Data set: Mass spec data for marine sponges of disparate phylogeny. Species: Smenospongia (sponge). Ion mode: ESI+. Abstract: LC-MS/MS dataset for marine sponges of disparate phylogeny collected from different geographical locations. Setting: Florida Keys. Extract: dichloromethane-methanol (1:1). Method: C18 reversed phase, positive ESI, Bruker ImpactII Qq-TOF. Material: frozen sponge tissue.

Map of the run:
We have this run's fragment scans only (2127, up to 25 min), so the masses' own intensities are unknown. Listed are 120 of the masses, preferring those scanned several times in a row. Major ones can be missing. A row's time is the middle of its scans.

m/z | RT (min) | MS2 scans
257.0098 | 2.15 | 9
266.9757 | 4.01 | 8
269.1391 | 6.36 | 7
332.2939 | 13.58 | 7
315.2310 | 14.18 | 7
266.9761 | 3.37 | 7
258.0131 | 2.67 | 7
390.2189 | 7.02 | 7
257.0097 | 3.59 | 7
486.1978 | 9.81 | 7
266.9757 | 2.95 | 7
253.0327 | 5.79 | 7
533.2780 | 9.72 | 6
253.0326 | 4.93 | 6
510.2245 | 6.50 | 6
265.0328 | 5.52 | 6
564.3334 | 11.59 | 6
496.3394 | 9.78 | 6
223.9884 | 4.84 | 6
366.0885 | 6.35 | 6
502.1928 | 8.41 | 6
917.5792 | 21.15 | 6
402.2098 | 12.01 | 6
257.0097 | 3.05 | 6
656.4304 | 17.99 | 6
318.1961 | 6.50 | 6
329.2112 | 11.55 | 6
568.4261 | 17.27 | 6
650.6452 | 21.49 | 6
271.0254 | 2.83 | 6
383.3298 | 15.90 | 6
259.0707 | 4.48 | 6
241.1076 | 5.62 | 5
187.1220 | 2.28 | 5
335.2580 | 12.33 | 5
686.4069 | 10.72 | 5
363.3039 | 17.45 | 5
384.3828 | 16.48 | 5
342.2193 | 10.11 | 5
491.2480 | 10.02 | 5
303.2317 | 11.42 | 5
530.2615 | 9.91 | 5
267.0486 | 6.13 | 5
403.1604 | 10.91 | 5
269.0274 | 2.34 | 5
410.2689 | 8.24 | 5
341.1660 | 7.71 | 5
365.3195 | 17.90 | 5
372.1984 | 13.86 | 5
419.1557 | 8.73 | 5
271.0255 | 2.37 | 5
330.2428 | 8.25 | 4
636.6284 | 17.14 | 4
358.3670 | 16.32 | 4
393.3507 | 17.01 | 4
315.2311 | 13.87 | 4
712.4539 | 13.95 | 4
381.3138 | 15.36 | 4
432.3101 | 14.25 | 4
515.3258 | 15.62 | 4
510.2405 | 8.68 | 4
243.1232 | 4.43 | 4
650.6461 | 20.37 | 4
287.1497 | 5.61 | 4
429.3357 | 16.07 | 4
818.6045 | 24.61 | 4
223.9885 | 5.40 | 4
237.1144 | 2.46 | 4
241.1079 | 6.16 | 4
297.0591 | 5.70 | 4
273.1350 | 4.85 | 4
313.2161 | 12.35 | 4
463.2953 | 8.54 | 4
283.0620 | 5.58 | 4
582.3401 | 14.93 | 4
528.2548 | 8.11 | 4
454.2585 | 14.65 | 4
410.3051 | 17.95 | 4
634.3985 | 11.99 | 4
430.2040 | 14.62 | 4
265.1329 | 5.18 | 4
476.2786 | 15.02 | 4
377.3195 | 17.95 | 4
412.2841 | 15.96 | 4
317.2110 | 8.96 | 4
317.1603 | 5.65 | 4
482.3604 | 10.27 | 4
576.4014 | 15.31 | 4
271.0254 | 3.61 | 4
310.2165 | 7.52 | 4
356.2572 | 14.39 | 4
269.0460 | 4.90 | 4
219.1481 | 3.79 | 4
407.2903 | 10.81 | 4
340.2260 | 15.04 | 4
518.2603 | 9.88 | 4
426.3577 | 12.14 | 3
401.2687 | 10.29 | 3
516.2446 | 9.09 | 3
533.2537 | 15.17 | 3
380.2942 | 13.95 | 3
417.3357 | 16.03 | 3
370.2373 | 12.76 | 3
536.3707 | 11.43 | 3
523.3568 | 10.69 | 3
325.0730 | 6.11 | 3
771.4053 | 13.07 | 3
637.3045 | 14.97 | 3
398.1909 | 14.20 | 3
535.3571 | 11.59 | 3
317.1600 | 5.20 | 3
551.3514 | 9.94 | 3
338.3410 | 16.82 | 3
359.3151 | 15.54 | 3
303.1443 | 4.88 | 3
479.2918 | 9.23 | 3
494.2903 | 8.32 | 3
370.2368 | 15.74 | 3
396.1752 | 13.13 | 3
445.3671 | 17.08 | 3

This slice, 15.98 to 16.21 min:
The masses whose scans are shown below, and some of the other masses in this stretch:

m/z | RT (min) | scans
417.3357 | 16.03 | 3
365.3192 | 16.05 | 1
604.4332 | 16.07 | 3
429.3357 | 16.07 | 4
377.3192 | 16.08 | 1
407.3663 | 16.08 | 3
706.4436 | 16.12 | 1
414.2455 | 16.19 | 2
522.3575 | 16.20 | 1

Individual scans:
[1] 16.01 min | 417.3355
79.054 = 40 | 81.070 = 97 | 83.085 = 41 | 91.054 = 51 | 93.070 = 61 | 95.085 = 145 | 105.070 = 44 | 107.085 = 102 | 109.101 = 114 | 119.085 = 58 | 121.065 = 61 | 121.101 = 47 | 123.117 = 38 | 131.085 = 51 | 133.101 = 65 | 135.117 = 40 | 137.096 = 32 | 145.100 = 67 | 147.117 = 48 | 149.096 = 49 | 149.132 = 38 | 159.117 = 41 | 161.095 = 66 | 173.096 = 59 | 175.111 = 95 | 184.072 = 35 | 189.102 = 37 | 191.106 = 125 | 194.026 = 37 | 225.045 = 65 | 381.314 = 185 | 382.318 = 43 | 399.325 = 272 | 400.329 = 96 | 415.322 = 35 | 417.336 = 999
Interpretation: Composition C27H45O3+; not identified further. (p = 1.00).
Structure candidates for C27H44O3 [M+H]+, most likely first:
14% CC(C)CCCC(C)C1CCC2C3=CC(=O)C4CC(O)C(O)CC4(C)C3CCC21C
8% CC(C)CCCC(C)C1CCC2C3C(=O)C=C4CC(O)C(O)CC4(C)C3CCC12C
6% CCCCCCCCC1CCC2C1(C)CCC1C23C=CC2(CC(O)CCC12C)OO3
5% 5alpha,8alpha-epidioxycholest-6-en-3beta-ol, CC(C)CCCC(C)C1CCC2C1(C)CCC1C23C=CC2(CC(O)CCC12C)OO3
4% CC(C)CCCC(C)C1CCC2C3C(=O)C=C4CC(O)(O)CCC4(C)C3CCC12C
63% not listed
Assigned peaks:
79.054 C6H7+
81.070 C6H9+
83.085 C6H11+
91.054 C7H7+
93.070 C7H9+
95.085 C7H11+
105.070 C8H9+
107.085 C8H11+
109.101 C8H13+
119.085 C9H11+
121.065 C8H9O+
121.101 C9H13+
123.117 C9H15+
131.085 C10H11+
133.101 C10H13+
135.117 C10H15+
137.096 C9H13O+
145.100 C11H13+
147.117 C11H15+
149.096 C10H13O+
149.132 C11H17+
159.117 C12H15+
161.095 C11H13O+
173.096 C12H13O+
175.111 C12H15O+
191.106 C12H15O2+
381.314 C27H41O+ (2 H2O lost)
399.325 C27H43O2+ (H2O lost)
417.336 C27H45O3+ precursor

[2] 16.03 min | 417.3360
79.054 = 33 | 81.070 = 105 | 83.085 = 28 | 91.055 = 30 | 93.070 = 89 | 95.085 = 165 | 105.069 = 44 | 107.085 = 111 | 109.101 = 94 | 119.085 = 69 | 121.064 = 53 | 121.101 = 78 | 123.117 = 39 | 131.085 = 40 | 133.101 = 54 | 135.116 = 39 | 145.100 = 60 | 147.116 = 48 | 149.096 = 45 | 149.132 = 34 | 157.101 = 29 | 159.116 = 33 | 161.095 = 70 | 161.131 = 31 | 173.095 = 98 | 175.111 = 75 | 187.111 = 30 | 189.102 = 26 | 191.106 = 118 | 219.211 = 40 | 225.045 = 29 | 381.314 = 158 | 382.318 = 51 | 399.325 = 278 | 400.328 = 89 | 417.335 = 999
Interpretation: Composition C27H45O3+; not identified further. (p = 1.00).
Structure candidates for C27H44O3 [M+H]+, most likely first:
21% CC(C)CCCC(C)C1CCC2C3=CC(=O)C4CC(O)C(O)CC4(C)C3CCC21C
12% CC(C)CCCC(C)C1CCC2C3C(=O)C=C4CC(O)C(O)CC4(C)C3CCC12C
5% 5alpha,8alpha-epidioxycholest-6-en-3beta-ol, CC(C)CCCC(C)C1CCC2C1(C)CCC1C23C=CC2(CC(O)CCC12C)OO3
5% CCCCCCCCC1CCC2C1(C)CCC1C23C=CC2(CC(O)CCC12C)OO3
4% CC(C)CCCC(C)C1CCC2C3C(=O)C(O)=C4CC(O)CCC4(C)C3CCC12C
53% not listed
Assigned peaks:
79.054 C6H7+
81.070 C6H9+
83.085 C6H11+
91.055 C7H7+
93.070 C7H9+
95.085 C7H11+
105.069 C8H9+
107.085 C8H11+
109.101 C8H13+
119.085 C9H11+
121.064 C8H9O+
121.101 C9H13+
123.117 C9H15+
131.085 C10H11+
133.101 C10H13+
135.116 C10H15+
145.100 C11H13+
147.116 C11H15+
149.096 C10H13O+
149.132 C11H17+
157.101 C12H13+
159.116 C12H15+
161.095 C11H13O+
161.131 C12H17+
173.095 C12H13O+
175.111 C12H15O+
187.111 C13H15O+
191.106 C12H15O2+
219.211 C16H27+
381.314 C27H41O+ (2 H2O lost)
399.325 C27H43O2+ (H2O lost)
417.335 C27H45O3+ precursor

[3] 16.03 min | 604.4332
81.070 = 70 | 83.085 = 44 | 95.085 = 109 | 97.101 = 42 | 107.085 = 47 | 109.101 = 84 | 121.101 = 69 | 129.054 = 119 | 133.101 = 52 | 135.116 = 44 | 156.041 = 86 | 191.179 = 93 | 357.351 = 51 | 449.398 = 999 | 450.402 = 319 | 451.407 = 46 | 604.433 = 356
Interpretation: Tentative composition C32H63NO7P+. (p = 0.84). Likely class: Glycerophospholipids.
Assigned peaks:
81.070 C6H9+
83.085 C6H11+
95.085 C7H11+
97.101 C7H13+
107.085 C8H11+
109.101 C8H13+
121.101 C9H13+
129.054 C6H9O3+
133.101 C10H13+
135.116 C10H15+
156.041 C3H11NO4P+
357.351 C26H45+
449.398 C29H53O3+
604.433 C32H63NO7P+ precursor

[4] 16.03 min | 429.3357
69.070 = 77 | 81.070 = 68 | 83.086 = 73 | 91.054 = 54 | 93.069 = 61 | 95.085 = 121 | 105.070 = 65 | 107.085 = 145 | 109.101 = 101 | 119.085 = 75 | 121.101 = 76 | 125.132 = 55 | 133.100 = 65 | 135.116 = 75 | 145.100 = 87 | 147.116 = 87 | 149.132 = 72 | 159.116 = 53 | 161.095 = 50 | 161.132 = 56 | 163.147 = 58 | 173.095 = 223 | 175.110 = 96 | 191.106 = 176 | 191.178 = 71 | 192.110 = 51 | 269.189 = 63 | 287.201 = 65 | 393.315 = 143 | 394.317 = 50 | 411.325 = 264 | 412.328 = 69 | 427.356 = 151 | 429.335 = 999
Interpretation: Formula C28H44O3, ion [M+H]+. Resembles Ergosterol peroxide (CC(C)C(C)C=CC(C)C1CCC2C1(C)CCC1C23C=CC2(CC(O)CCC12C)OO3) but not peak for peak; possibly an isomer. Class: Steroids and steroid derivatives.
Assigned peaks:
69.070 C5H9+
81.070 C6H9+
83.086 C6H11+
93.069 C7H9+
95.085 C7H11+
105.070 C8H9+
107.085 C8H11+
109.101 C8H13+
119.085 C9H11+
121.101 C9H13+
133.100 C10H13+
135.116 C10H15+
145.100 C11H13+
147.116 C11H15+
149.132 C11H17+
159.116 C12H15+
161.095 C11H13O+
161.132 C12H17+
173.095 C12H13O+
175.110 C12H15O+
191.106 C12H15O2+
269.189 C19H25O+
393.315 C28H41O+ (2 H2O lost)
411.325 C28H43O2+ (H2O lost)
429.335 C28H45O3+ precursor

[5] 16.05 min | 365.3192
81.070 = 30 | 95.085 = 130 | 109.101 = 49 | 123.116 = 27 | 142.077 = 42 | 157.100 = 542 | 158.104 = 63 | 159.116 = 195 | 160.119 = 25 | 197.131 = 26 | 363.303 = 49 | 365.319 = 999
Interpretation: Tentative composition C27H41+. (p = 0.78).
Assigned peaks:
81.070 C6H9+
95.085 C7H11+
109.101 C8H13+
123.116 C9H15+
157.100 C12H13+
159.116 C12H15+
197.131 C15H17+
365.319 C27H41+ precursor

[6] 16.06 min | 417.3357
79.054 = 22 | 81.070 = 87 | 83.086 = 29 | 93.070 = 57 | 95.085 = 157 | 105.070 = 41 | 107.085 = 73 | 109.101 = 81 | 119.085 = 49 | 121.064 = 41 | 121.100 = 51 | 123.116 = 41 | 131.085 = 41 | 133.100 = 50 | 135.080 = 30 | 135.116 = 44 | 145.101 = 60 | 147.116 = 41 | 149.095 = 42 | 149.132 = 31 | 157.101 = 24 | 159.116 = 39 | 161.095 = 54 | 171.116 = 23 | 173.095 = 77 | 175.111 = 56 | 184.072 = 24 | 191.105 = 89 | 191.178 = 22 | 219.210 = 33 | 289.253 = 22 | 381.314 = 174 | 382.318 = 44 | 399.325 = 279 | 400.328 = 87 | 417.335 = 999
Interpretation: Composition C27H45O3+; not identified further. (p = 1.00).
Structure candidates for C27H44O3 [M+H]+, most likely first:
8% CC(C)CCCC(C)C1CCC2C3=CC(=O)C4CC(O)C(O)CC4(C)C3CCC21C
7% 5alpha,8alpha-epidioxycholest-6-en-3beta-ol, CC(C)CCCC(C)C1CCC2C1(C)CCC1C23C=CC2(CC(O)CCC12C)OO3
4% 5-hydroxy-5a-cholestane-3,6-dione, CC(C)CCCC(C)C1CCC2C3CC(=O)C4(O)CC(=O)CCC4(C)C3CCC12C
81% not listed
Assigned peaks:
79.054 C6H7+
81.070 C6H9+
83.086 C6H11+
93.070 C7H9+
95.085 C7H11+
105.070 C8H9+
107.085 C8H11+
109.101 C8H13+
119.085 C9H11+
121.064 C8H9O+
121.100 C9H13+
123.116 C9H15+
131.085 C10H11+
133.100 C10H13+
135.080 C9H11O+
135.116 C10H15+
145.101 C11H13+
147.116 C11H15+
149.095 C10H13O+
149.132 C11H17+
157.101 C12H13+
159.116 C12H15+
161.095 C11H13O+
171.116 C13H15+
173.095 C12H13O+
175.111 C12H15O+
191.105 C12H15O2+
219.210 C16H27+
289.253 C20H33O+
381.314 C27H41O+ (2 H2O lost)
399.325 C27H43O2+ (H2O lost)
417.335 C27H45O3+ precursor

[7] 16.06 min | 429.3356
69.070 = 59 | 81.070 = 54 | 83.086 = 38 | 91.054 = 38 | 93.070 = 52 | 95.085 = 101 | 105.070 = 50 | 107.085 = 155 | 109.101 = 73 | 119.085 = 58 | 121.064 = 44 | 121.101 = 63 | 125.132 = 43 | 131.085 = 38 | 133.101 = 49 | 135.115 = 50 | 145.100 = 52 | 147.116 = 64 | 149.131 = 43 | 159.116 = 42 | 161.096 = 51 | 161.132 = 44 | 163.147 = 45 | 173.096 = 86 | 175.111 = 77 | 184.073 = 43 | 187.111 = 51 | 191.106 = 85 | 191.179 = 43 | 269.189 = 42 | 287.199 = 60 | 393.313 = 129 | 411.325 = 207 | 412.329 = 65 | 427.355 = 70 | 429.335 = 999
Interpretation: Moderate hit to Ergosterol peroxide, CC(C)C(C)C=CC(C)C1CCC2C1(C)CCC1C23C=CC2(CC(O)CCC12C)OO3; C28H44O3 as [M+H]+. The formula is firmer than the structure. Compound class: Lipids and lipid-like molecules > Steroids and steroid derivatives.
Assigned peaks:
69.070 C5H9+
81.070 C6H9+
83.086 C6H11+
93.070 C7H9+
95.085 C7H11+
105.070 C8H9+
107.085 C8H11+
109.101 C8H13+
119.085 C9H11+
121.064 C8H9O+
121.101 C9H13+
131.085 C10H11+
133.101 C10H13+
145.100 C11H13+
147.116 C11H15+
159.116 C12H15+
161.096 C11H13O+
161.132 C12H17+
163.147 C12H19+
173.096 C12H13O+
175.111 C12H15O+
187.111 C13H15O+
191.106 C12H15O2+
269.189 C19H25O+
393.313 C28H41O+ (2 H2O lost)
411.325 C28H43O2+ (H2O lost)
429.335 C28H45O3+ precursor

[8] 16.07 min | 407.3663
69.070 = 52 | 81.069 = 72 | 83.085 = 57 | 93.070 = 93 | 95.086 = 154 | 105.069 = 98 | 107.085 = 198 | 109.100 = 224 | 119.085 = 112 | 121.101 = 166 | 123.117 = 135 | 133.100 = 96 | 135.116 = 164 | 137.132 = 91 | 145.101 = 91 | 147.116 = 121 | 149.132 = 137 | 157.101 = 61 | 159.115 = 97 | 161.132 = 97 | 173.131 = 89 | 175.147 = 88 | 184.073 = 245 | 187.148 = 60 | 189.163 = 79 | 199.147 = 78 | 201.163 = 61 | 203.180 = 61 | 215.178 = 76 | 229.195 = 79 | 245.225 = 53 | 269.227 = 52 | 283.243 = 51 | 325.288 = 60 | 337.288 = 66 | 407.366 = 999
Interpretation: Small ions: 161.132 C12H17+, 157.101 C12H13+, 149.132 C11H17+, 145.101 C11H13+, 137.132 C10H17+, 123.117 C9H15+, 121.101 C9H13+, 107.085 C8H11+, 105.069 C8H9+, 95.086 C7H11+, 93.070 C7H9+, 83.085 C6H11+, 81.069 C6H9+, 69.070 C5H9+. No confident formula. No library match.

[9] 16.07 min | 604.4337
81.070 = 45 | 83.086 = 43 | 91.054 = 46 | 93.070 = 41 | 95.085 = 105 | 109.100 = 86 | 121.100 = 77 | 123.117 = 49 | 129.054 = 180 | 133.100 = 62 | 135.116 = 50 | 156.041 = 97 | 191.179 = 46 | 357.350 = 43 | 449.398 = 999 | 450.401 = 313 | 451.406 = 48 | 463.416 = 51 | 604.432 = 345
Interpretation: Tentative composition C32H63NO7P+. (p = 0.84). Likely class: Glycerophospholipids.
Assigned peaks:
81.070 C6H9+
83.086 C6H11+
91.054 C7H7+
93.070 C7H9+
95.085 C7H11+
109.100 C8H13+
121.100 C9H13+
123.117 C9H15+
129.054 C6H9O3+
133.100 C10H13+
135.116 C10H15+
156.041 C3H11NO4P+
357.350 C26H45+
449.398 C29H53O3+
463.416 C30H55O3+
604.432 C32H63NO7P+ precursor

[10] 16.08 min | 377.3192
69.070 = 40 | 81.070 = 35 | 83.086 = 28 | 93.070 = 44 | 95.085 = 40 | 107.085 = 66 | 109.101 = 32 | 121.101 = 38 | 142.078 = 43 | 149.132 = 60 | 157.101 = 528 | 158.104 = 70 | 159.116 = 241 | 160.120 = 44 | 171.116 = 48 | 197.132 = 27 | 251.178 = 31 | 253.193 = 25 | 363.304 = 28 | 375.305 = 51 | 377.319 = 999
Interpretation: Tentative composition C28H41+. (p = 0.75).
Assigned peaks:
69.070 C5H9+
81.070 C6H9+
83.086 C6H11+
93.070 C7H9+
95.085 C7H11+
107.085 C8H11+
109.101 C8H13+
121.101 C9H13+
149.132 C11H17+
157.101 C12H13+
159.116 C12H15+
171.116 C13H15+
197.132 C15H17+
251.178 C19H23+
363.304 C27H39+ (CH2 lost)
377.319 C28H41+ precursor

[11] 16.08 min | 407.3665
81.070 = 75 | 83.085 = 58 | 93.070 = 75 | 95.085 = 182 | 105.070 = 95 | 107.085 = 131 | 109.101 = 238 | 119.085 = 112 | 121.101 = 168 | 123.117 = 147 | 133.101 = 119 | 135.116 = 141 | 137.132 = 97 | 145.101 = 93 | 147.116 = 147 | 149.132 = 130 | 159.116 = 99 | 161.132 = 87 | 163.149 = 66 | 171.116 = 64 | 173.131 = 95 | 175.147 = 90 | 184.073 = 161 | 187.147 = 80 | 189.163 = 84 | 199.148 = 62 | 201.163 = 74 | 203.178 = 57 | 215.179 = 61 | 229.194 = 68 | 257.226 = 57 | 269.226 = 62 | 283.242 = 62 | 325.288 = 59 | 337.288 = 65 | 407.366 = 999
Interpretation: Tentative formulas, best first: C30H47+ 0.83. Assuming C30H47+: assigned product ions: 337.288 C25H37+, 325.288 C24H37+, 283.242 C21H31+, 269.226 C20H29+, 257.226 C19H29+, 229.194 C17H25+, 215.179 C16H23+, 203.178 C15H23+, 201.163 C15H21+, 199.148 C15H19+, 189.163 C14H21+, 187.147 C14H19+, 175.147 C13H19+, 173.131 C13H17+, 171.116 C13H15+, 163.149 C12H19+, 161.132 C12H17+, 159.116 C12H15+, 149.132 C11H17+, 147.116 C11H15+, 145.101 C11H13+, 137.132 C10H17+, 135.116 C10H15+, 133.101 C10H13+, 123.117 C9H15+, 121.101 C9H13+, 119.085 C9H11+, 109.101 C8H13+, 107.085 C8H11+, 105.070 C8H9+, 95.085 C7H11+, 93.070 C7H9+, 83.085 C6H11+, 81.070 C6H9+. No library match.

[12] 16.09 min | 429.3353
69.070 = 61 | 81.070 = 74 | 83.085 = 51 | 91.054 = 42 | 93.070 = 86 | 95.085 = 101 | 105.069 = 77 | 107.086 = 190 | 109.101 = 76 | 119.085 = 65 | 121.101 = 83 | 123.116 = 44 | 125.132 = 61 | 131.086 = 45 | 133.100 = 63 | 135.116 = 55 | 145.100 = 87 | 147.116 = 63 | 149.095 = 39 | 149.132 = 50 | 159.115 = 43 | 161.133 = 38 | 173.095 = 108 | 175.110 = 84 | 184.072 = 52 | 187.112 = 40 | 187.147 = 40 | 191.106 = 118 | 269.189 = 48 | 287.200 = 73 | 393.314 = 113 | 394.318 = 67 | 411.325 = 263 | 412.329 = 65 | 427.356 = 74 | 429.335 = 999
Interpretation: Tentative: Ergosterol peroxide (C28H44O3, [M+H]+), CC(C)C(C)C=CC(C)C1CCC2C1(C)CCC1C23C=CC2(CC(O)CCC12C)OO3, or a close isomer. Belongs to Lipids and lipid-like molecules / Steroids and steroid derivatives.
Assigned peaks:
69.070 C5H9+
81.070 C6H9+
83.085 C6H11+
93.070 C7H9+
95.085 C7H11+
105.069 C8H9+
107.086 C8H11+
109.101 C8H13+
119.085 C9H11+
121.101 C9H13+
123.116 C9H15+
131.086 C10H11+
133.100 C10H13+
135.116 C10H15+
145.100 C11H13+
147.116 C11H15+
149.132 C11H17+
161.133 C12H17+
173.095 C12H13O+
175.110 C12H15O+
187.112 C13H15O+
187.147 C14H19+
191.106 C12H15O2+
269.189 C19H25O+
393.314 C28H41O+ (2 H2O lost)
411.325 C28H43O2+ (H2O lost)
429.335 C28H45O3+ precursor

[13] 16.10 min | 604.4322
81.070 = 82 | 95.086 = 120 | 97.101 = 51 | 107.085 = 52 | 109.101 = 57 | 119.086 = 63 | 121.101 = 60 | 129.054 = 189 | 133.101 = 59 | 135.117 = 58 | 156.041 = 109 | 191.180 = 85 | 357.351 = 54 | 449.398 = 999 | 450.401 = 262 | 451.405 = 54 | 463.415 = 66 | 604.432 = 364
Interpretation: Likely formula C32H62NO7P ([M+H]+, ion C32H63NO7P+). (p = 0.83). Likely class: Glycerophospholipids.
Structure candidates for C32H62NO7P [M+H]+, most likely first:
18% CCCCCCCCCCCCCCCCC=CCCC=CCCCC(=O)OCC(O)COP(=O)(O)OCCNC (in silico)
82% not listed
Assigned peaks:
81.070 C6H9+
95.086 C7H11+
97.101 C7H13+
107.085 C8H11+
109.101 C8H13+
119.086 C9H11+
121.101 C9H13+
129.054 C6H9O3+
133.101 C10H13+
135.117 C10H15+
156.041 C3H11NO4P+
357.351 C26H45+
449.398 C29H53O3+
463.415 C30H55O3+
604.432 C32H63NO7P+ precursor

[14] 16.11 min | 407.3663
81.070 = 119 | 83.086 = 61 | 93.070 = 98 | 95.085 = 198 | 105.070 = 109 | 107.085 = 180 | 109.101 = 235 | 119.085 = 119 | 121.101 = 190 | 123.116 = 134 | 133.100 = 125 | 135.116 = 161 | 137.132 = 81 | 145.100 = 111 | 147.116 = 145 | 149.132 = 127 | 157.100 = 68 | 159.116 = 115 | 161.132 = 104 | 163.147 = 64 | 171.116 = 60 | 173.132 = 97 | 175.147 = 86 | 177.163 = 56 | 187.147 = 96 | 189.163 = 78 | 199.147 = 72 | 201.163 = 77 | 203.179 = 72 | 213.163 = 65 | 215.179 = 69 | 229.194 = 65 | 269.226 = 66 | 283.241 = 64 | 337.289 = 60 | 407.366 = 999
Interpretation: Composition C30H47+; not identified further. (p = 0.97).
Assigned peaks:
81.070 C6H9+
83.086 C6H11+
93.070 C7H9+
95.085 C7H11+
105.070 C8H9+
107.085 C8H11+
109.101 C8H13+
119.085 C9H11+
121.101 C9H13+
123.116 C9H15+
133.100 C10H13+
135.116 C10H15+
137.132 C10H17+
145.100 C11H13+
147.116 C11H15+
149.132 C11H17+
157.100 C12H13+
159.116 C12H15+
161.132 C12H17+
163.147 C12H19+
171.116 C13H15+
173.132 C13H17+
175.147 C13H19+
177.163 C13H21+
187.147 C14H19+
189.163 C14H21+
199.147 C15H19+
201.163 C15H21+
203.179 C15H23+
213.163 C16H21+
215.179 C16H23+
229.194 C17H25+
269.226 C20H29+
283.241 C21H31+
337.289 C25H37+ (C5H10 lost)
407.366 C30H47+ precursor

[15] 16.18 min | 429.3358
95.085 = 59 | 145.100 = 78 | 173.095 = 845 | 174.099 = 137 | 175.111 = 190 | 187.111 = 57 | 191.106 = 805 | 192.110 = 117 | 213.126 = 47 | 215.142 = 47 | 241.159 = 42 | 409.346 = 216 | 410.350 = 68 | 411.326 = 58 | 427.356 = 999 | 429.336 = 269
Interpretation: Composition C28H45O3+; not identified further. (p = 0.98).
Assigned peaks:
95.085 C7H11+
145.100 C11H13+
173.095 C12H13O+
175.111 C12H15O+
187.111 C13H15O+
191.106 C12H15O2+
213.126 C15H17O+
215.142 C15H19O+
241.159 C17H21O+
411.326 C28H43O2+ (H2O lost)
429.336 C28H45O3+ precursor

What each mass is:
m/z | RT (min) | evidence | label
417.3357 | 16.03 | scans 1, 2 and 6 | C27H45O3+
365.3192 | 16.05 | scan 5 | tentatively C27H41+
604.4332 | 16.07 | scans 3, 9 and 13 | probably C32H62NO7P [M+H]+
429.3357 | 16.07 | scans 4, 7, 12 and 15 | tentatively Ergosterol peroxide or an isomer, C28H44O3 [M+H]+
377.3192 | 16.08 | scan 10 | tentatively C28H41+
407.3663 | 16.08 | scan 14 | C30H47+
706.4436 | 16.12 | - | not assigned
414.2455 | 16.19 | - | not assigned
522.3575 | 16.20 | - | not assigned